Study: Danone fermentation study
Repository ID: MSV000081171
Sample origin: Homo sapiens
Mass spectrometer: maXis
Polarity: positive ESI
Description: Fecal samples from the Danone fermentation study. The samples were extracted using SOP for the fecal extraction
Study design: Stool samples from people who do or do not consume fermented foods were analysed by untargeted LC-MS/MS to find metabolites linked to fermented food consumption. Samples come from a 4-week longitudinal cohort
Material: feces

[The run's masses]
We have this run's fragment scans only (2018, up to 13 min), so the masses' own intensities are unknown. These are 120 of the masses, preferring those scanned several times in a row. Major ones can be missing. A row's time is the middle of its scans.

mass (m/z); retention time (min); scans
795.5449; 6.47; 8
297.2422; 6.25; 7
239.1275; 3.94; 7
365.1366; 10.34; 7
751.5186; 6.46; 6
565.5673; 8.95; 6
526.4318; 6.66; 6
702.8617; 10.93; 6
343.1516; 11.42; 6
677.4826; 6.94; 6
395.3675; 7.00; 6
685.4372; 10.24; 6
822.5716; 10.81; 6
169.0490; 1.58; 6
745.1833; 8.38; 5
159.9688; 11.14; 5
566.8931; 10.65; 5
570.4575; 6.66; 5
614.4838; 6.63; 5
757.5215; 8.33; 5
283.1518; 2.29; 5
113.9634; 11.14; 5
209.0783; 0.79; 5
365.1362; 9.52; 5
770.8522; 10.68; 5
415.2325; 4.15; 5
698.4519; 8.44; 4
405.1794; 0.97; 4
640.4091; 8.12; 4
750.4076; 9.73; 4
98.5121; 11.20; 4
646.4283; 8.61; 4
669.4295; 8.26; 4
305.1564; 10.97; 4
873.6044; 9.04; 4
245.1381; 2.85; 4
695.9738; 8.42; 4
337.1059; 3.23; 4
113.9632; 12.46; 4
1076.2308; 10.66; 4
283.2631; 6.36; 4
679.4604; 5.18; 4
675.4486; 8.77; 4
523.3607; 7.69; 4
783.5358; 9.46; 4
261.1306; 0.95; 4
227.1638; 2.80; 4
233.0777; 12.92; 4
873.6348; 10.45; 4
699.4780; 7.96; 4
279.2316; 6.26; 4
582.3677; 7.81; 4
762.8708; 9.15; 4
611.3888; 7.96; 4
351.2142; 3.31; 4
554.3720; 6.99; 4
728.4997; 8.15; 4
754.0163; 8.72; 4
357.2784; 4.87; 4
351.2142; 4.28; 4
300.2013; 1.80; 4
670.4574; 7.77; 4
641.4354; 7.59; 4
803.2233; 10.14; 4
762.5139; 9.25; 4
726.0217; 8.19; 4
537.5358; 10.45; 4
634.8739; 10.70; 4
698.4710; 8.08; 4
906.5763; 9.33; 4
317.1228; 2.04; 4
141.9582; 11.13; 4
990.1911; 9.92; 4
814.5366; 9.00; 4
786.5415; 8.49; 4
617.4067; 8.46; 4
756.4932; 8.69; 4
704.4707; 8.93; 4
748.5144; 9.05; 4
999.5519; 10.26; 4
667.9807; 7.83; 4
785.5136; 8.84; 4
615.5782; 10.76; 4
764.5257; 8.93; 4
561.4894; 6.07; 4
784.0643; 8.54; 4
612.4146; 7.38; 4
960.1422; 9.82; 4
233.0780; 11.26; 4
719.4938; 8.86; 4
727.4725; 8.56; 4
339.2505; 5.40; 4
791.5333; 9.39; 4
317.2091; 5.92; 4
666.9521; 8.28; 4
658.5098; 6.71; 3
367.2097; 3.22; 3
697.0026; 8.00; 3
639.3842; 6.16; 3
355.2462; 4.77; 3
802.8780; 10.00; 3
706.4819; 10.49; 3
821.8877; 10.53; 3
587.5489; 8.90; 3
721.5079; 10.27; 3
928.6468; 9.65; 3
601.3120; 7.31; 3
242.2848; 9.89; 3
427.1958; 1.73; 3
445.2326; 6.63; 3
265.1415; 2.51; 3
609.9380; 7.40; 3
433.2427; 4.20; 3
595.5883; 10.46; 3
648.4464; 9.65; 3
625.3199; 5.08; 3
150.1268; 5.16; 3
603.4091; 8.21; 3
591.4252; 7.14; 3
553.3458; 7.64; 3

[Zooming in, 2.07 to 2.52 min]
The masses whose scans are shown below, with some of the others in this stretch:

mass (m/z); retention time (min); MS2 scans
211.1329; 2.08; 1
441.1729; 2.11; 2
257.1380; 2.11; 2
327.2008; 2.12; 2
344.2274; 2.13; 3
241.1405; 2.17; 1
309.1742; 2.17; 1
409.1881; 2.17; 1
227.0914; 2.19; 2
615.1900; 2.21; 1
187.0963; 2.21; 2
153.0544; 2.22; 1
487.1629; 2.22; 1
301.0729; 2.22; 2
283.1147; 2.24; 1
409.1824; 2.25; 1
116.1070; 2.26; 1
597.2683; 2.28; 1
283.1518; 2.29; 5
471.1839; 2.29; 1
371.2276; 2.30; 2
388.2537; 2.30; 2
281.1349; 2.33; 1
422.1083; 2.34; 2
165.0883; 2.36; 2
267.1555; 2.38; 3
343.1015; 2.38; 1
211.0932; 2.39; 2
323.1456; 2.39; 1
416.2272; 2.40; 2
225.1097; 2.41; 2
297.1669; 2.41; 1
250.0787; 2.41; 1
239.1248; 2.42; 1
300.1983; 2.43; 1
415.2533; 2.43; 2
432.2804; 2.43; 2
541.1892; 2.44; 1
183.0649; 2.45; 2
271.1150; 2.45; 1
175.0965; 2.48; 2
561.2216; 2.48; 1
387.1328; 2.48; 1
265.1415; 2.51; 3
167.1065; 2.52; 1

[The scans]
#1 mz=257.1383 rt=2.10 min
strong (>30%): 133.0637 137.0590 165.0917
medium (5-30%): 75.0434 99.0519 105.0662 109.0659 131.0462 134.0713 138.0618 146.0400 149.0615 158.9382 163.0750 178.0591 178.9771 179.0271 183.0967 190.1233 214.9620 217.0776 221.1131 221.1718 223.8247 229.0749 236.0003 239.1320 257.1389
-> Fragment formulas: 165.0917 C10H13O2+, 137.0590 C8H9O2+, 133.0637 C9H9O+. C13H21O5+; most likely C13H20O5 as [M+H]+. No structure assigned.
Candidates for C13H20O5 [M+H]+, with the chance of each:
  2-[4-(3-Hydroxypropyl)-2-methoxyphenoxy]-1,3-propanediol, COc1cc(CCCO)ccc1OC(CO)CO 19%
  none of these 81%

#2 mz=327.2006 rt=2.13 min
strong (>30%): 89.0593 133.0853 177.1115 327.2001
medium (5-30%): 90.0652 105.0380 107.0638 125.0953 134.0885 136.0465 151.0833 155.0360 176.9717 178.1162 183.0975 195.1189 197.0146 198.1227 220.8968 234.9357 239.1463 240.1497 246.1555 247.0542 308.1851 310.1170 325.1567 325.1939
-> C14H30O8, seen as [M+H]+; assigned to heptaethylene glycol, OCCOCCOCCOCCOCCOCCOCCO. Class: Organooxygen compounds. This scan alone may not settle the call.
Candidates for C14H30O8 [M+H]+, with the chance of each:
  heptaethylene glycol, OCCOCCOCCOCCOCCOCCOCCO 93%
  none of these 7%

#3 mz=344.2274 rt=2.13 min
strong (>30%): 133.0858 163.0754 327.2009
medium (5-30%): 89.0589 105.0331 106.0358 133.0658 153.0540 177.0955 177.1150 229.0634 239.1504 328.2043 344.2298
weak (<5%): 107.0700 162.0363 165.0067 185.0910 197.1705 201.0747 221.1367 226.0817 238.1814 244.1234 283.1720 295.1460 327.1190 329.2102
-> Elutes with scan 2, and the two masses fit one molecule, C14H30O8, as [M+H]+ there and [M+NH4]+ here. Assigned ions: 327.2009 C14H31O8+, 163.0754 C10H11O2+, 133.0858 C6H13O3+, 89.0589 C4H9O2+. [M+NH4]+ of C14H30O8, probably heptaethylene glycol, OCCOCCOCCOCCOCCOCCOCCO. Class: Organooxygen compounds.
Candidates for C14H30O8 [M+NH4]+, with the chance of each:
  heptaethylene glycol, OCCOCCOCCOCCOCCOCCOCCO 90%
  none of these 10%

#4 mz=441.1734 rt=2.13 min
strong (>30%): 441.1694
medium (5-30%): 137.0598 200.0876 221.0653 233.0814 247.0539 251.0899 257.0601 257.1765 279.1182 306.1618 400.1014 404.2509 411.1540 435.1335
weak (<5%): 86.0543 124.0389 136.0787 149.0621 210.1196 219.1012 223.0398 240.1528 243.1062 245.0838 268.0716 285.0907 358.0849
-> No annotation.

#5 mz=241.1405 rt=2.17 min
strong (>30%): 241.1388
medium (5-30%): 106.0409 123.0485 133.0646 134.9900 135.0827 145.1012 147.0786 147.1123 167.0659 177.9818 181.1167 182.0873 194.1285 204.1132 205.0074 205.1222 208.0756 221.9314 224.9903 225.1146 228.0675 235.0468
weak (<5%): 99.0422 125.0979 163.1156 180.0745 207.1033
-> By mass alone: 147.1123 C6H15N2O2+.

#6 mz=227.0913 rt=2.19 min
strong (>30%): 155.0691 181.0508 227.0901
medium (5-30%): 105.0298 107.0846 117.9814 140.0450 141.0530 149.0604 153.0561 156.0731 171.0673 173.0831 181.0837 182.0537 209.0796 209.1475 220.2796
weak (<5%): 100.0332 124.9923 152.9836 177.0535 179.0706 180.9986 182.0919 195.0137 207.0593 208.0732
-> Peaks explained: 209.0796 C11H13O4+, 179.0706 C10H11O3+, 177.0535 C10H9O3+, 149.0604 C9H9O2+, 107.0846 C8H11+. C11H15O5+; most likely C11H14O5 as [M+H]+. No structure assigned.

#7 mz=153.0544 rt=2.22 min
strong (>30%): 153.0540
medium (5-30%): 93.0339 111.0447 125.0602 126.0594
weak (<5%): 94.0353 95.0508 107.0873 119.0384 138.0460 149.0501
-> C8H9O3+; most likely C8H8O3 as [M+H]+. No structure assigned. This scan alone may not settle the call.
Candidates for C8H8O3 [M+H]+, with the chance of each:
  Vanillin, COc1cc(C=O)ccc1O 18%
  5-methoxy-4-oxocyclohexa-1,5-diene-1-carbaldehyde, COC1=CC(C=O)=CCC1=O 6%
  5-methoxy-3-methylcyclohexa-3,5-diene-1,2-dione, COC1=CC(=O)C(=O)C(C)=C1 3%
  none of these 73%

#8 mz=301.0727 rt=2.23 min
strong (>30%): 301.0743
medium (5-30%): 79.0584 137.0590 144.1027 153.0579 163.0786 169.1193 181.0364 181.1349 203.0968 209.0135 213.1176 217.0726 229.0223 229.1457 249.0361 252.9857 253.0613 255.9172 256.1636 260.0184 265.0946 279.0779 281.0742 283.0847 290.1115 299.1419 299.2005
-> Best ion formula, uncertain: C16H14ClN2O2+. This scan alone may not settle the call.

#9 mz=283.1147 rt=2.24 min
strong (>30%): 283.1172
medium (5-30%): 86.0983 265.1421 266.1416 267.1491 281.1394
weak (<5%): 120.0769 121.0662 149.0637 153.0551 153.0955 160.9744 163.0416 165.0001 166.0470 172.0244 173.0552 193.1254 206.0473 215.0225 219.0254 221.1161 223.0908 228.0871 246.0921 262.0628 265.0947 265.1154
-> Unknown.

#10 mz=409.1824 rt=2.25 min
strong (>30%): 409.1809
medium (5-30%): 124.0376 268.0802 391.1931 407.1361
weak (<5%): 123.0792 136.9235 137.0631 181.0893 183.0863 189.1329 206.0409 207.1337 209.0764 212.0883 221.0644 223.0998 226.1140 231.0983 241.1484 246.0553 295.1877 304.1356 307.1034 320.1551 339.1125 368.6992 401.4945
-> Composition C19H30NaO8+; not identified further. Another ion of the same compound would help confirm this.

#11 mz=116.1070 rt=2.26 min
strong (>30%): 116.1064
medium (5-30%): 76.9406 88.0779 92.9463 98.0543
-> Composition C6H14NO+; not identified further.

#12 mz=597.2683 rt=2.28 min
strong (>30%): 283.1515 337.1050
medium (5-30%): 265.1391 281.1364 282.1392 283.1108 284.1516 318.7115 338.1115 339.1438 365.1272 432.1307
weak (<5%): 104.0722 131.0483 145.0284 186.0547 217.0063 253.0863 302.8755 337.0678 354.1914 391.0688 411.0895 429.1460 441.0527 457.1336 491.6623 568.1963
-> Peaks explained: 337.1050 C16H13N6O3+, 283.1515 C11H19N6O3+, 281.1364 C11H17N6O3+. Best ion formula, uncertain: C30H33N10O4+.

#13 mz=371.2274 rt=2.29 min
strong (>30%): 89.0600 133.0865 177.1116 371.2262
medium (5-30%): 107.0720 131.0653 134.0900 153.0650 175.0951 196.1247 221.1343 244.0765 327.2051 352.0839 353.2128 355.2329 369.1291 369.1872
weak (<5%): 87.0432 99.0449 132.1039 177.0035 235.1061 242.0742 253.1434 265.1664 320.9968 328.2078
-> Composition C16H35O9+; not identified further. This scan alone may not settle the call.

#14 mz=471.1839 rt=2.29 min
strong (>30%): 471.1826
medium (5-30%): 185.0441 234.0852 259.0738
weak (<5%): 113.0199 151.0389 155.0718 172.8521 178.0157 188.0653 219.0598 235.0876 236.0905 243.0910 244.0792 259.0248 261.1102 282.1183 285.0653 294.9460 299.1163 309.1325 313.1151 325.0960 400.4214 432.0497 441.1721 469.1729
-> Best ion formula, uncertain: C20H32NaO11+. This spectrum alone may not be enough to confirm it.
Candidates for C20H32O11 [M+Na]+, with the chance of each:
  COc1cc(OC(CO)COC2OC(CO)C(O)C(O)C2O)c(OC)cc1CCCO 14%
  COc1cc(CCCO)cc(OC)c1OC(CO)COC1OC(CO)C(O)C(O)C1O (in silico) 10%
  none of these 76%

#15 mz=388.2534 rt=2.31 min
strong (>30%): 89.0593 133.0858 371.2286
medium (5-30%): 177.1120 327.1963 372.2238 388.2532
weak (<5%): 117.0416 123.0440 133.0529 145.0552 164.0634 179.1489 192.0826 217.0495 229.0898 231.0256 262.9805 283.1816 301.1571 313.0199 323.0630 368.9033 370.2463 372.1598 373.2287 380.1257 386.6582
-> [M+NH4]+ of C16H34O9, probably Octaethylene glycol, OCCOCCOCCOCCOCCOCCOCCOCCO.
Candidates for C16H34O9 [M+NH4]+, with the chance of each:
  Octaethylene glycol, OCCOCCOCCOCCOCCOCCOCCOCCO 87%
  none of these 13%

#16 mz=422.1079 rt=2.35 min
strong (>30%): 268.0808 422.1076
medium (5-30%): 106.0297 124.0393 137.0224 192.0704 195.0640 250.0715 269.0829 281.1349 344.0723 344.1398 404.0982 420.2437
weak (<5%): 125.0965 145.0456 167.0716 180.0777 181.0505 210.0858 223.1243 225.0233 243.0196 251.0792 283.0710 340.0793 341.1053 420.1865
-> Precursor loses H2O to 404.0982. By mass alone: 125.0965 C8H13O+.

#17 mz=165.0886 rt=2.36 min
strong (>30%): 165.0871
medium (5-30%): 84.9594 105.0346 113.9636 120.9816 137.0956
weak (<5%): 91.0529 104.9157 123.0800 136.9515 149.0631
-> Composition C8H14NaO2+; not identified further. This scan alone may not settle the call.

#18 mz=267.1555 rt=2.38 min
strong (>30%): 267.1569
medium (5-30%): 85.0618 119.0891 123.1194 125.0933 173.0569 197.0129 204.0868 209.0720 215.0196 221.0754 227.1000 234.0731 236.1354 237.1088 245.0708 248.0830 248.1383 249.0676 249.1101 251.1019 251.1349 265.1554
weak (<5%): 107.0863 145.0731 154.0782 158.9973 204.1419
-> Not annotated.

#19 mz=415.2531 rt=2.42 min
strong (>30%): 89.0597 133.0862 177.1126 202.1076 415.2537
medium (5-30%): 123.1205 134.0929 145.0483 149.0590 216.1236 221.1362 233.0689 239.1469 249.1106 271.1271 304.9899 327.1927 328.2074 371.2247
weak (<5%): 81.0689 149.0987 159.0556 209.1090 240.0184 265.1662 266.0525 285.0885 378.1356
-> [M+H]+ of C18H38O10, probably Nonaethylene glycol, OCCOCCOCCOCCOCCOCCOCCOCCOCCO. This scan alone may not settle the call.
Candidates for C18H38O10 [M+H]+, with the chance of each:
  Nonaethylene glycol, OCCOCCOCCOCCOCCOCCOCCOCCOCCO 77%
  OCCOCCOCCOCC(COCCO)COCCOCCOCCO 4%
  none of these 19%

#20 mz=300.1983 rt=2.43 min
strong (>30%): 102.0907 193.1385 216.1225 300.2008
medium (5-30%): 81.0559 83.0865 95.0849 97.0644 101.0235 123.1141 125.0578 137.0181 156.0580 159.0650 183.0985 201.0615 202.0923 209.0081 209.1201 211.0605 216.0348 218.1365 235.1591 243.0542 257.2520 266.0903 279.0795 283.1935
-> By mass alone: 95.0849 C7H11+.

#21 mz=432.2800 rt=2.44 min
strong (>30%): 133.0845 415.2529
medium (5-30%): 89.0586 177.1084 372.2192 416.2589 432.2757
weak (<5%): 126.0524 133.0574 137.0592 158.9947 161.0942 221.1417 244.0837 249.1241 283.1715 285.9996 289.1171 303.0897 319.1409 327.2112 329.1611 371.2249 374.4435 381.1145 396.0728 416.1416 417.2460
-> Appears at about the same time as scan 19, and together they fit one molecule, C18H38O10, as [M+H]+ there and [M+NH4]+ here. Tentatively Nonaethylene glycol, OCCOCCOCCOCCOCCOCCOCCOCCOCCO (C18H38O10, [M+NH4]+). Another ion of the same compound would help confirm this.

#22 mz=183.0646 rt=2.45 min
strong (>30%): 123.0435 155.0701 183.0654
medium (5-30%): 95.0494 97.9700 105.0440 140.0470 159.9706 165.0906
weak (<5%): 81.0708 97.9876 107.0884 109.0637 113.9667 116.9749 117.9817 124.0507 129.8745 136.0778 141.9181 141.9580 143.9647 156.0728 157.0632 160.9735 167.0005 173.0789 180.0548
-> [M+H]+ of C9H10O4, probably Syringaldehyde, COc1cc(C=O)cc(OC)c1O. This scan alone may not settle the call.
Candidates for C9H10O4 [M+H]+, with the chance of each:
  Syringaldehyde, COc1cc(C=O)cc(OC)c1O 76%
  none of these 24%

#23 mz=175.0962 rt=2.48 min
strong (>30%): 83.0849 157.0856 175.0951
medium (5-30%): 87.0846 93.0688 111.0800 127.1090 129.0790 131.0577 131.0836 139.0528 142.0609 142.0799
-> Tentatively Suberic acid, O=C(O)CCCCCCC(=O)O (C8H14O4, [M+H]+). This scan alone may not settle the call.
Candidates for C8H14O4 [M+H]+, with the chance of each:
  Suberic acid, O=C(O)CCCCCCC(=O)O 53%
  none of these 47%

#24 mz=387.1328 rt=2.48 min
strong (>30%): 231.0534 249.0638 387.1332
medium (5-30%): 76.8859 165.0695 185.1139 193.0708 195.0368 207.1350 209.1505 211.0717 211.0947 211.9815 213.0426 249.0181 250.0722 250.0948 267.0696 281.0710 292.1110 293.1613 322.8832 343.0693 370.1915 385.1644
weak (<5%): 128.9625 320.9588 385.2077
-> Formula candidates: C15H23N4O6S+, score 0.08.

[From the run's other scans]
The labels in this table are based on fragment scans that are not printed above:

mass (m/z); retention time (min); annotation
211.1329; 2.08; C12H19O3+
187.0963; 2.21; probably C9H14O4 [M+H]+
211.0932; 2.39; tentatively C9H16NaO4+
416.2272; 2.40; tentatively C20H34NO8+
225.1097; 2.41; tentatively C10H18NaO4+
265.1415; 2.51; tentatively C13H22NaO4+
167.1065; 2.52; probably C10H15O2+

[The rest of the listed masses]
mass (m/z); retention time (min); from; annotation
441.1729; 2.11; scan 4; unlabelled
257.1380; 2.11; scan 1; probably C13H20O5 [M+H]+
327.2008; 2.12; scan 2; likely heptaethylene glycol, C14H30O8 [M+H]+, usually a lab contaminant
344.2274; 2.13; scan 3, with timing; probably [M+NH4]+ of the molecule that gives 327.2008 (likely heptaethylene glycol), usually a lab contaminant
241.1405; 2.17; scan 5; unlabelled
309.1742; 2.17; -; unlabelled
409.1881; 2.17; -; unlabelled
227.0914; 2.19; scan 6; probably C11H14O5 [M+H]+
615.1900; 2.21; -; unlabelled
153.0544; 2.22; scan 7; probably C8H8O3 [M+H]+
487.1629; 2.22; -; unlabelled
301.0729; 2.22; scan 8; tentatively C16H14ClN2O2+
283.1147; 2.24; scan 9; unlabelled
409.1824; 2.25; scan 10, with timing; probably C19H30NaO8+, though it may just be [M+K]+ of the molecule that gives 388.2537 (likely Octaethylene glycol), usually a lab contaminant
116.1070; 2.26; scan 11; probably C6H14NO+
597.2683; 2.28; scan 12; tentatively C30H33N10O4+
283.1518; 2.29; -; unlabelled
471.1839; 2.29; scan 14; tentatively C20H32NaO11+
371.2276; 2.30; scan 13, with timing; probably [M+H]+ of the molecule that gives 388.2537 (likely Octaethylene glycol), usually a lab contaminant
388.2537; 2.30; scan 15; likely Octaethylene glycol, C16H34O9 [M+NH4]+, usually a lab contaminant
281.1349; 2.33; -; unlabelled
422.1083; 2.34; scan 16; unlabelled
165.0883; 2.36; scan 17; probably C8H14NaO2+
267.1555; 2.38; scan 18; unlabelled
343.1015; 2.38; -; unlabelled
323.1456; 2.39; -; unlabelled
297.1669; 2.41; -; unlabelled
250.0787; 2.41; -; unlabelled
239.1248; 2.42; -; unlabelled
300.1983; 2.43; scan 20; unlabelled
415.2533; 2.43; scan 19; likely Nonaethylene glycol, C18H38O10 [M+H]+, usually a lab contaminant
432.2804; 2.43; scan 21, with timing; probably [M+NH4]+ of the molecule that gives 415.2533 (likely Nonaethylene glycol), usually a lab contaminant
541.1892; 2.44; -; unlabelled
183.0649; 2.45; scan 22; likely Syringaldehyde, C9H10O4 [M+H]+
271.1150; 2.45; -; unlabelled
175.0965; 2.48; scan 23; tentatively Suberic acid, C8H14O4 [M+H]+
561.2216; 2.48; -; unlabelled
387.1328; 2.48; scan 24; unlabelled

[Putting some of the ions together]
- At 2.12 min, 2 masses probably come from one molecule, likely heptaethylene glycol (C14H30O8), usually a lab contaminant: 327.2008 [M+H]+ and 344.2274 [M+NH4]+.
- At 2.30 min, 2 masses probably come from one molecule, likely Octaethylene glycol (C16H34O9), usually a lab contaminant: 388.2537 [M+NH4]+ and 371.2276 [M+H]+.
- At 2.43 min, 2 masses probably come from one molecule, likely Nonaethylene glycol (C18H38O10), usually a lab contaminant: 415.2533 [M+H]+ and 432.2804 [M+NH4]+.